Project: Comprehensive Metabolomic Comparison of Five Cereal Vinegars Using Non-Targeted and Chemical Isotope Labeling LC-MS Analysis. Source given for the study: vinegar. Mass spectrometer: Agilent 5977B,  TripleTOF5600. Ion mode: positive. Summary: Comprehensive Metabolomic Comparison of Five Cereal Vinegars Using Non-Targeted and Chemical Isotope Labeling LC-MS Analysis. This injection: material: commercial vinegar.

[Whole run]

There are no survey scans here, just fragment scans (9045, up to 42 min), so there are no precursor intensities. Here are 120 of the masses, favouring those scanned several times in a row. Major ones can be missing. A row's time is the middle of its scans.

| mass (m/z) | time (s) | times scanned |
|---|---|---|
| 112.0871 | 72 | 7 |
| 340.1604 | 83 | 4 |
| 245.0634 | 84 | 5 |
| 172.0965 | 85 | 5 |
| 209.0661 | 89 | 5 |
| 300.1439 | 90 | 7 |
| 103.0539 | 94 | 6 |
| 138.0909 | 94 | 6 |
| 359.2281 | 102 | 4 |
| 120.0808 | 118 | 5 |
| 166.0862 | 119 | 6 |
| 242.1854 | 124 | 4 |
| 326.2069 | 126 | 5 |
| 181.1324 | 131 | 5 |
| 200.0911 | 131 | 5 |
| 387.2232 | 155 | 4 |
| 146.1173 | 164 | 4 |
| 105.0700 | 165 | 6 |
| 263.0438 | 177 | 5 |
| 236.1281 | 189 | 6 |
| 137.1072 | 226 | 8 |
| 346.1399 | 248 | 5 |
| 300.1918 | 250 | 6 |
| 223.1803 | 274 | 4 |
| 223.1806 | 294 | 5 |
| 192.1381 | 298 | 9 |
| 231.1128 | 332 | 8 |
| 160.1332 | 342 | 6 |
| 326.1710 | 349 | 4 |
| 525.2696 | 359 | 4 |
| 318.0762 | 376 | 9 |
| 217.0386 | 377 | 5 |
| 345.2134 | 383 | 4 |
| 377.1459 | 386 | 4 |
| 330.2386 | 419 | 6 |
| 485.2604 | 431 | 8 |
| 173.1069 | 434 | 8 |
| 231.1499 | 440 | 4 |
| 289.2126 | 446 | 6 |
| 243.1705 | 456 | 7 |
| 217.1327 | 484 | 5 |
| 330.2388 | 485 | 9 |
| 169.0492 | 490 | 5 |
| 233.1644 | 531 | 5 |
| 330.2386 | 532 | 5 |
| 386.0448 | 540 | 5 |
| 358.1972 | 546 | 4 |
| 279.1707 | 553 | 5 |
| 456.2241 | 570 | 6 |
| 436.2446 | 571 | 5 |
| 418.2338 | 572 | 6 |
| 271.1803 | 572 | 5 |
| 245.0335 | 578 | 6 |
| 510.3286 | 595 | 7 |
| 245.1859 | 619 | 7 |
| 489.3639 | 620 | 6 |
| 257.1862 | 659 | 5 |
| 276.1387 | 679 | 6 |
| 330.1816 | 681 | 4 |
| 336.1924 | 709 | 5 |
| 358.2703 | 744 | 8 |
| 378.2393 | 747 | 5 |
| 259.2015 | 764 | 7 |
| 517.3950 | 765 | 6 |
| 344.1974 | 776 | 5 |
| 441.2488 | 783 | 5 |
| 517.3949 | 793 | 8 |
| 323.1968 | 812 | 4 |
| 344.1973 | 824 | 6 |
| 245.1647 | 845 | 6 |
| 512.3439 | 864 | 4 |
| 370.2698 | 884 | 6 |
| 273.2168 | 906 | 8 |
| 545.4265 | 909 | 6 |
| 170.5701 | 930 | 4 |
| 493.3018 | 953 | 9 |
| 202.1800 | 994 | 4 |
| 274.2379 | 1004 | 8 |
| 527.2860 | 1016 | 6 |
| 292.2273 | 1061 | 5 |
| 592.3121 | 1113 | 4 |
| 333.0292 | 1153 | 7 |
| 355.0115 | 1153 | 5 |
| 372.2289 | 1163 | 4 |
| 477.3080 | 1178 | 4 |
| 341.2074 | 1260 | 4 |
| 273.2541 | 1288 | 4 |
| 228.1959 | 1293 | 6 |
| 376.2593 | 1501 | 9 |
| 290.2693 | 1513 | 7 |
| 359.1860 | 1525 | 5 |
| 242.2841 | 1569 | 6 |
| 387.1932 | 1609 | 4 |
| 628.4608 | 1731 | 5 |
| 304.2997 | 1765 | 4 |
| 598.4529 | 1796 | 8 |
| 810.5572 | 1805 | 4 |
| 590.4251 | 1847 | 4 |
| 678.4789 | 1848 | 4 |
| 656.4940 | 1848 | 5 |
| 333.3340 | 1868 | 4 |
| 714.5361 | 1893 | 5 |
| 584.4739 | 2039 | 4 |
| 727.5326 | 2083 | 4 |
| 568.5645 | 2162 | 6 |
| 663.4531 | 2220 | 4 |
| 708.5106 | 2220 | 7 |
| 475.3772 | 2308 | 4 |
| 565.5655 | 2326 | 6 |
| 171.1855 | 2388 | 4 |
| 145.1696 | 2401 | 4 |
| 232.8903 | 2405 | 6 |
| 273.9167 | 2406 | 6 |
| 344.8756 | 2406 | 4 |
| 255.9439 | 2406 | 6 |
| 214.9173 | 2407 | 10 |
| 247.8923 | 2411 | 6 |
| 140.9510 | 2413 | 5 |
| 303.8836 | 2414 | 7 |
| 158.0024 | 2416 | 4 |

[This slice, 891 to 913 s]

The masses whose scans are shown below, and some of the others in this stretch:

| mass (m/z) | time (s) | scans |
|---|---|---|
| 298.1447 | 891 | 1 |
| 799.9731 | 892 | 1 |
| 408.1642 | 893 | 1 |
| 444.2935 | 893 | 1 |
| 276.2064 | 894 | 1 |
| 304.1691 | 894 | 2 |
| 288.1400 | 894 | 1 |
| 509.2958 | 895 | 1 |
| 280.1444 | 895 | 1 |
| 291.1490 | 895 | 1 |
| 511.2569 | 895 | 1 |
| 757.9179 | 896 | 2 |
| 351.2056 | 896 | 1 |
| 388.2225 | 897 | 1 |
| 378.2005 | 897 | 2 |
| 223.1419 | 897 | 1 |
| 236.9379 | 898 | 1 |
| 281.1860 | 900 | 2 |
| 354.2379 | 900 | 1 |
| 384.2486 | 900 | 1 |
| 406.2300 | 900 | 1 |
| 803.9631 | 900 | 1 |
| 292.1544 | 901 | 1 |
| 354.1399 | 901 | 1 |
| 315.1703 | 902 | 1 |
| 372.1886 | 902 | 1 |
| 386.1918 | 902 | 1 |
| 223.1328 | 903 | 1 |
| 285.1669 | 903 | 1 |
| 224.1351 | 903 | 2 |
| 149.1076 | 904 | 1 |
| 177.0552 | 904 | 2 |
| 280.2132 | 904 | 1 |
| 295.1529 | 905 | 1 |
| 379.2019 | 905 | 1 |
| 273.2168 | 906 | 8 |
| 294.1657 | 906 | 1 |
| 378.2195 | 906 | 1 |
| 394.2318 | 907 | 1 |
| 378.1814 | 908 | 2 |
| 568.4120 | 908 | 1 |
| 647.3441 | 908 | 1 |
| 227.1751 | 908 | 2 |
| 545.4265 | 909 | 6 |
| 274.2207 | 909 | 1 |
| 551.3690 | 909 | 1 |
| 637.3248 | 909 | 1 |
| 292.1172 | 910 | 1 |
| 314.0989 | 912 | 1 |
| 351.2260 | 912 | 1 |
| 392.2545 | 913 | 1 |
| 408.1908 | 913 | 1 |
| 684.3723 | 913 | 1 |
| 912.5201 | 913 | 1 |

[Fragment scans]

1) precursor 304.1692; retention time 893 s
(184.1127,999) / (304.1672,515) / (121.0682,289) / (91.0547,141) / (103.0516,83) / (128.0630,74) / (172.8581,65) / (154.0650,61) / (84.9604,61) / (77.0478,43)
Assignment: Candidate ion formulas, none certain: C21H22NO+, score 0.92. If right, neutral C21H21NO, [M+H]+. Assuming C21H22NO+: assigned ions: 184.1127 C13H14N+, 154.0650 C11H8N+, 91.0547 C7H7+.

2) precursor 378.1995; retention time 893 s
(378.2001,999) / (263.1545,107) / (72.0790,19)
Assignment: Tentative composition C17H29N3NaO5+. This ion alone may not settle the call.

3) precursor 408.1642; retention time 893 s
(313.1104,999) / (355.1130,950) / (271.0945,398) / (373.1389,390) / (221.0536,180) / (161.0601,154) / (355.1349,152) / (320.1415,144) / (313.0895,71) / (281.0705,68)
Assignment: Composition C20H26NO8+; not identified further. This scan alone may not settle the call. Some main peaks are unassigned, so the spectrum may be mixed.

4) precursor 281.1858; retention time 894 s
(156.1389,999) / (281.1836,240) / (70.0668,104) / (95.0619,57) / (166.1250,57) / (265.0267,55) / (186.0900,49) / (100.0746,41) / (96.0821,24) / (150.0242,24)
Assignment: Candidate ion formulas, none certain: C15H25N2O3+, score 0.24.

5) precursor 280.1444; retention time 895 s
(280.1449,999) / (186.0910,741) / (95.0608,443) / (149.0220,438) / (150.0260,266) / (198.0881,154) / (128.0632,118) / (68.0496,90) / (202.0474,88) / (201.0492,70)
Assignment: C17H18N3O+; most likely C17H17N3O as [M+H]+. No structure assigned.
Peak formulas, by exact mass: 68.0496 = C4H6N+; 95.0608 = C5H7N2+; 128.0632 = C10H8+•; 186.0910 = C12H12NO+; 280.1449 = precursor

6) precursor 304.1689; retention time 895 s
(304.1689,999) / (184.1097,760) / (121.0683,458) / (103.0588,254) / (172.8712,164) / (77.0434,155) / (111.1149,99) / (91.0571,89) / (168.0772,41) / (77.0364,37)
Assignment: Candidate ion formulas, none certain: C13H26N3O3S+, score 0.32.

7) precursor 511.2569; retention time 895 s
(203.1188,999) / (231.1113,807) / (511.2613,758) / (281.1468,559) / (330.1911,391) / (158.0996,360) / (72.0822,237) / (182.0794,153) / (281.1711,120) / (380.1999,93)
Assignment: Tentative composition C24H39N4O6S+.
Peak formulas, by exact mass: 158.0996 = C8H16NS+; 203.1188 = C12H15N2O+; 281.1468 = C9H21N4O6+; 281.1711 = C11H25N2O6+; 511.2613 = precursor
Possible structures for C24H38N4O6S [M+H]+ (probability): CSCCC(N)C(=O)NC(C(=O)NC(C(=O)NC(Cc1ccc(O)cc1)C(=O)O)C(C)C)C(C)C (in silico) (10%); not listed (90%)

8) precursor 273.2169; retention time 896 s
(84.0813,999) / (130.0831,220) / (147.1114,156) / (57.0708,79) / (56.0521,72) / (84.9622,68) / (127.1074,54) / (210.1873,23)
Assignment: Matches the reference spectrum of Lys-C8:0. Formula C14H28N2O3, ion [M+H]+, structure C(CN)CCC(NC(=O)CCCCCCC)C(=O)O. Isomers are not excluded.
Peak formulas, by exact mass: 57.0708 = C4H9+ (*CCCC); 84.0813 = C5H10N+

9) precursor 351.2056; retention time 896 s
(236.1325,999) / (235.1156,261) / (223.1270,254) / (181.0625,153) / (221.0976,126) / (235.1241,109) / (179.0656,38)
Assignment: Tentative composition C22H27N2O2+.
Peak formulas, by exact mass: 221.0976 = C16H13O+; 235.1241 = C16H15N2+; 236.1325 = C16H16N2+•
Possible structures for C22H26N2O2 [M+H]+ (probability): Cc1cc(C#CC2CC2)ccc1C1=NN=C(CC2OCC(C)(C)CO2)C1 (14%); C=C1C2CC(CC)C3N1CCc1c([nH]c4ccccc14)C3(C(=O)OC)C2 (4%); not listed (82%)

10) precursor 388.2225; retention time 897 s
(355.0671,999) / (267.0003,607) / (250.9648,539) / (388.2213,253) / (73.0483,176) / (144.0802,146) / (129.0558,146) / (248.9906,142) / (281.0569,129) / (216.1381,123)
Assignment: Likely siloxane background ion.

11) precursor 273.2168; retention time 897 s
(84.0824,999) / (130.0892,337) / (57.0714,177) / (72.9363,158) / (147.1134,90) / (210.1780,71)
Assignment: Tentative composition C14H29N2O3+. This scan alone may not settle the call. Some main peaks are unassigned, so the spectrum may be mixed.

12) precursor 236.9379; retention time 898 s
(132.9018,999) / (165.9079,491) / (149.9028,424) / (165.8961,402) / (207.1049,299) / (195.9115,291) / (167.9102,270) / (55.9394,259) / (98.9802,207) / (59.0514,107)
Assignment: Likely inorganic or metal-containing ion.

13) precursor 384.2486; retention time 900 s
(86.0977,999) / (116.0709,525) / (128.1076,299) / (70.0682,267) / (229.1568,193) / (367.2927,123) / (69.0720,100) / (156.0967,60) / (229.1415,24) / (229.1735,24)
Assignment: C19H34N3O5+; most likely C19H33N3O5 as [M+H]+. No structure assigned. Class: Carboxylic acids and derivatives.
Peak formulas, by exact mass: 86.0977 = C5H12N+; 116.0709 = C5H10NO2+; 128.1076 = C7H14NO+
Possible structures for C19H33N3O5 [M+H]+ (probability): CCC(C)C(NC(C)=O)C(=O)NC(C(=O)N1CCCC1C(=O)O)C(C)CC (in silico) (6%); CCC(C)C(NC(C)=O)C(=O)NC(CC(C)C)C(=O)N1CCCC1C(=O)O (in silico) (5%); not listed (89%)

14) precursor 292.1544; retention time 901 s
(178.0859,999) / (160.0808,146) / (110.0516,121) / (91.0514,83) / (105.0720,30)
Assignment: C16H22NO4+; most likely C16H21NO4 as [M+H]+. No structure assigned.
Peak formulas, by exact mass: 178.0859 = C10H12NO2+
Possible structures for C16H21NO4 [M+H]+ (probability): CCOC(=O)C(C)(C)Oc1ccc(C(C)=CN=O)cc1C (7%); 6-[3-(2-oxopyrrolidin-1-yl)phenoxy]hexanoic acid, O=C(O)CCCCCOc1cccc(N2CCCC2=O)c1 (3%); not listed (90%)

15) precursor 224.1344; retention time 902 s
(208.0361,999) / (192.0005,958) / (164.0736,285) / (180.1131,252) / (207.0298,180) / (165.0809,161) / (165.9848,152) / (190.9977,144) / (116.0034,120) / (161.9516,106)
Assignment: Unassigned.

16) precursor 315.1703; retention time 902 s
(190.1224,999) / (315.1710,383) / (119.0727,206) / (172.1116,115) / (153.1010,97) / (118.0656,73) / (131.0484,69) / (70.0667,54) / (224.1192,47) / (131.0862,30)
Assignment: C18H23N2O3+; most likely C18H22N2O3 as [M+H]+. No structure assigned.
Peak formulas, by exact mass: 118.0656 = C8H8N+; 119.0727 = C8H9N+•; 131.0484 = C9H7O+; 172.1116 = C12H14N+; 190.1224 = C12H16NO+; 315.1710 = precursor

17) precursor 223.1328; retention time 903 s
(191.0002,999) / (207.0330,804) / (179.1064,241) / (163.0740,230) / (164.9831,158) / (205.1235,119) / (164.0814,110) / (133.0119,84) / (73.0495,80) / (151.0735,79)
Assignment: Tentative composition C13H19O3+. This spectrum alone may not be enough to confirm it. Some main peaks are unassigned, so the spectrum may be mixed.

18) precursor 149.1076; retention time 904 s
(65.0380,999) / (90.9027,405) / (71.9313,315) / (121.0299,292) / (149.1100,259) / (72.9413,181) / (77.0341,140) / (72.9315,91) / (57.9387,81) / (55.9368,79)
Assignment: Tentative composition C9H13N2+. Some main peaks are unassigned, so the spectrum may be mixed.

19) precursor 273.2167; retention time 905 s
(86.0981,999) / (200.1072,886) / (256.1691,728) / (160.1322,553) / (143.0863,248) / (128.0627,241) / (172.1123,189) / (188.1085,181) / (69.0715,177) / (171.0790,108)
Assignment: Composition C14H29N2O3+; not identified further. This scan alone may not settle the call. Some main peaks are unassigned, so the spectrum may be mixed.

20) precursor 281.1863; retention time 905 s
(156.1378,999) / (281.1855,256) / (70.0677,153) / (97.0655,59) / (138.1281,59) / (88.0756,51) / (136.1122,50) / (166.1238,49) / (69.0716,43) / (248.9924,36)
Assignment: Tentative composition C15H25N2O3+. This spectrum alone may not be enough to confirm it.
Peak formulas, by exact mass: 88.0756 = C4H10NO+; 97.0655 = C6H9O+; 136.1122 = C9H14N+; 138.1281 = C9H16N+; 156.1378 = C9H18NO+; 166.1238 = C10H16NO+; 281.1855 = precursor
Possible structures for C15H24N2O3 [M+H]+ (probability): COc1cc(CCC(=O)NCCCCCN)ccc1O (in silico) (10%); not listed (90%)

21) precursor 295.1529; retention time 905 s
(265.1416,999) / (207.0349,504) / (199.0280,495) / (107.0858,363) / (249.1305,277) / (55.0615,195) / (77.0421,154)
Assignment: Losses from the precursor: CH2O to 265.1416. Small ions: 107.0858 C8H11+.

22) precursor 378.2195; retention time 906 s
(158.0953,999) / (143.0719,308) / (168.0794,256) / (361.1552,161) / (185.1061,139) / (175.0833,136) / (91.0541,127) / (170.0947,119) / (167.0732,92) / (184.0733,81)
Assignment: Small ions: 91.0541 C7H7+.

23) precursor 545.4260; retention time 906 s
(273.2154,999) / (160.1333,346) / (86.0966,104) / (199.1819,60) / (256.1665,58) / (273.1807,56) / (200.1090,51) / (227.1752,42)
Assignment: Elutes with scan 8, and the two masses fit one molecule, C14H28N2O3, as [M+H]+ there and [2M+H]+ here. So this ion is probably C28H57N4O6+.

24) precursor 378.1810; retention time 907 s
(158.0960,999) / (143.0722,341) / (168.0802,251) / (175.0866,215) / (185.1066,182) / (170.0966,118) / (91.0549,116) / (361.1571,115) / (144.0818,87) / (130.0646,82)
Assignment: C22H24N3O3+; most likely C22H23N3O3 as [M+H]+. No structure assigned. Class: Carboxylic acids and derivatives.
Peak formulas, by exact mass: 91.0549 = C7H7+; 130.0646 = C9H8N+; 143.0722 = C10H9N+•; 144.0818 = C10H10N+; 158.0960 = C11H12N+; 168.0802 = C12H10N+; 170.0966 = C12H12N+; 175.0866 = C10H11N2O+; 185.1066 = C12H13N2+; 361.1571 = C22H21N2O3+
Possible structures for C22H23N3O3 [M+H]+ (probability): CC1NC(C(=O)NC(Cc2ccccc2)C(=O)O)Cc2c1[nH]c1ccccc21 (in silico) (18%); not listed (82%)

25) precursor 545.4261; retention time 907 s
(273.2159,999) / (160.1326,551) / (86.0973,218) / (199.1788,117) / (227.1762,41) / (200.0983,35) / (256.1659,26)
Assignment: Comes out with scan 8, and the two masses fit one molecule, C14H28N2O3, as [M+H]+ there and [2M+H]+ here. That would make the ion C28H57N4O6+.
Peak formulas, by exact mass: 86.0973 = C5H12N+; 160.1326 = C8H18NO2+; 227.1762 = C12H23N2O2+; 273.2159 = C14H29N2O3+

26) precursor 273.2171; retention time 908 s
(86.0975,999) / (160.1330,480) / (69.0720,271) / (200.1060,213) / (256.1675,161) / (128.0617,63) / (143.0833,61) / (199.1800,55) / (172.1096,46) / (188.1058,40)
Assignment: Candidate ion formulas, none certain: C14H29N2O3+, score 0.34. Small ions: 86.0975 C5H12N+.

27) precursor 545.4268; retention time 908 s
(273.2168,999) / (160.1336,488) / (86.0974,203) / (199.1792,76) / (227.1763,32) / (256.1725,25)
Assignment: Comes out with scan 8, and the two masses fit one molecule, C14H28N2O3, as [M+H]+ there and [2M+H]+ here. The ion is then C28H57N4O6+.
Peak formulas, by exact mass: 86.0974 = C5H12N+; 160.1336 = C8H18NO2+; 273.2168 = C14H29N2O3+

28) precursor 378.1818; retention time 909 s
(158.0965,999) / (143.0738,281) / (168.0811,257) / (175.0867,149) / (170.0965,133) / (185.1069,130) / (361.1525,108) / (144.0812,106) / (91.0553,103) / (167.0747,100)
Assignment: C22H24N3O3+; most likely C22H23N3O3 as [M+H]+. No structure assigned. Class: Carboxylic acids and derivatives.
Peak formulas, by exact mass: 91.0553 = C7H7+; 143.0738 = C10H9N+•; 144.0812 = C10H10N+; 158.0965 = C11H12N+; 168.0811 = C12H10N+; 170.0965 = C12H12N+; 175.0867 = C10H11N2O+; 185.1069 = C12H13N2+
Possible structures for C22H23N3O3 [M+H]+ (probability): CC1NC(C(=O)NC(Cc2ccccc2)C(=O)O)Cc2c1[nH]c1ccccc21 (in silico) (18%); not listed (82%)

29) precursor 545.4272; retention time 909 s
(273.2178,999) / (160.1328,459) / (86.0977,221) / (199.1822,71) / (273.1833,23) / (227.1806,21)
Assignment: This mass peaks at the same time as that of scan 8, and together they fit one molecule, C14H28N2O3, as [M+H]+ there and [2M+H]+ here. That would make the ion C28H57N4O6+.
Peak formulas, by exact mass: 86.0977 = C5H12N+; 160.1328 = C8H18NO2+; 199.1822 = C11H23N2O+; 273.2178 = C14H29N2O3+

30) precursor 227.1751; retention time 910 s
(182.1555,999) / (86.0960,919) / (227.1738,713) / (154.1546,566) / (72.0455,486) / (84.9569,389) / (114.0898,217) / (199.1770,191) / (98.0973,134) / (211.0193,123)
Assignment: Small ions: 98.0973 C6H12N+, 86.0960 C5H12N+, 72.0455 C3H6NO+.

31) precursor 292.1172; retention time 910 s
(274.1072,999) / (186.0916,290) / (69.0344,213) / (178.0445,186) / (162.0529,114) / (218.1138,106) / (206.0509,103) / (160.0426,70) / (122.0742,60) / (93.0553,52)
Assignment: C15H18NO5+; most likely C15H17NO5 as [M+H]+. No structure assigned.
Peak formulas, by exact mass: 69.0344 = C4H5O+; 93.0553 = C3H9O3+; 186.0916 = C12H12NO+; 274.1072 = C15H16NO4+

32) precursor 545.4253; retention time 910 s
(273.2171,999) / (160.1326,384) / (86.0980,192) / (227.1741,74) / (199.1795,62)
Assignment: This mass peaks at the same time as that of scan 8, and the two masses fit one molecule, C14H28N2O3, as [M+H]+ there and [2M+H]+ here. The ion is then C28H57N4O6+.
Peak formulas, by exact mass: 160.1326 = C8H18NO2+; 199.1795 = C11H23N2O+; 227.1741 = C12H23N2O2+; 273.2171 = C14H29N2O3+

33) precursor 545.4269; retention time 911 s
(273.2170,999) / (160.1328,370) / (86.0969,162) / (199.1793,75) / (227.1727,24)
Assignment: This mass peaks at the same time as that of scan 8, and the two masses fit one molecule, C14H28N2O3, as [M+H]+ there and [2M+H]+ here. So this ion is probably C28H57N4O6+.
Peak formulas, by exact mass: 86.0969 = C5H12N+; 160.1328 = C8H18NO2+; 273.2170 = C14H29N2O3+

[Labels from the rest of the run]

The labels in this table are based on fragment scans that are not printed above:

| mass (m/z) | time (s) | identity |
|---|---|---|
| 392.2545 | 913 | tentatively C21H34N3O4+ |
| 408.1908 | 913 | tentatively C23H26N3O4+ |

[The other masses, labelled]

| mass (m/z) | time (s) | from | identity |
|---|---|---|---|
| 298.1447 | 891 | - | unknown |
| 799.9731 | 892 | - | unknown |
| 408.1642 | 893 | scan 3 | probably C20H26NO8+ (the spectrum may be mixed) |
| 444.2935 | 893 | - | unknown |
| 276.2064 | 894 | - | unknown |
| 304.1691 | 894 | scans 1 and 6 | unknown |
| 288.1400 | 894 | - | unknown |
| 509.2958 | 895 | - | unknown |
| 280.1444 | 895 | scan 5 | probably C17H17N3O [M+H]+ |
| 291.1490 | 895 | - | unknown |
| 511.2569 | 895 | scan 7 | tentatively C24H39N4O6S+ |
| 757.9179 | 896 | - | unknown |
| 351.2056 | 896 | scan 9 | tentatively C22H27N2O2+ |
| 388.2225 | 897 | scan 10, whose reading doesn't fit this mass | unknown |
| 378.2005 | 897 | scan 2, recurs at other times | tentatively C17H29N3NaO5+ (perhaps background, or a peak's tail) |
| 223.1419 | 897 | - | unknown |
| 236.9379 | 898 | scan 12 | probably an inorganic or metal-containing ion |
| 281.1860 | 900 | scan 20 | tentatively C15H25N2O3+ |
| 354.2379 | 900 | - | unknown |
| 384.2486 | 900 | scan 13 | probably C19H33N3O5 [M+H]+ |
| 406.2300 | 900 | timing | probably [M+Na]+ of the molecule that gives 384.2486 (C19H33N3O5) |
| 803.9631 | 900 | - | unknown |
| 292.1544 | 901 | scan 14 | probably C16H21NO4 [M+H]+ |
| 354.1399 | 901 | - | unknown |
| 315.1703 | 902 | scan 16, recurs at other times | probably C18H22N2O3 [M+H]+ (perhaps background, or a peak's tail) |
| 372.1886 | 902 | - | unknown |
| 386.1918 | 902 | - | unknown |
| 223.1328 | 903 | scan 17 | tentatively C13H19O3+ (the spectrum may be mixed) |
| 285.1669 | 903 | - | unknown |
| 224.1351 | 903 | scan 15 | unknown |
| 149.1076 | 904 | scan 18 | tentatively C9H13N2+ (the spectrum may be mixed) |
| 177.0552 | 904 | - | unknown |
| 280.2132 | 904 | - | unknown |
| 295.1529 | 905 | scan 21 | unknown |
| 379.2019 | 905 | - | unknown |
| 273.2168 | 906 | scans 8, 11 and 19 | putatively Lys-C8:0, C14H28N2O3 [M+H]+ |
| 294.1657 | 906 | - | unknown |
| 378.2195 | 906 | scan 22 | unknown |
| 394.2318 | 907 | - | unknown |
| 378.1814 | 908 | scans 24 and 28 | probably C22H23N3O3 [M+H]+ |
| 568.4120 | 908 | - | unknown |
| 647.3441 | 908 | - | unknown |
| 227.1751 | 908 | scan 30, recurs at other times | unknown (perhaps background, or a peak's tail) |
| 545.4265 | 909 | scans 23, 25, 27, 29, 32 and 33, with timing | probably [2M+H]+ of the molecule that gives 273.2168 (putatively Lys-C8:0) |
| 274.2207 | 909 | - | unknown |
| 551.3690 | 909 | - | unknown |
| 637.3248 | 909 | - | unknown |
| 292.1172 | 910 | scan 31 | probably C15H17NO5 [M+H]+ |
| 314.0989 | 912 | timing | probably [M+Na]+ of the molecule that gives 292.1172 (C15H17NO5) |
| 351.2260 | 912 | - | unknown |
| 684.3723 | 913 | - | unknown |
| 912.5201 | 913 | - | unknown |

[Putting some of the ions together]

- At 900 s, 2 masses probably come from one molecule, C19H33N3O5: 384.2486 [M+H]+ and 406.2300 [M+Na]+.
- At 906 s, 2 masses probably come from one molecule, putatively Lys-C8:0 (C14H28N2O3): 273.2168 [M+H]+ and 545.4265 [2M+H]+.
- At 910 s, 2 masses probably come from one molecule, C15H17NO5: 292.1172 [M+H]+ and 314.0989 [M+Na]+.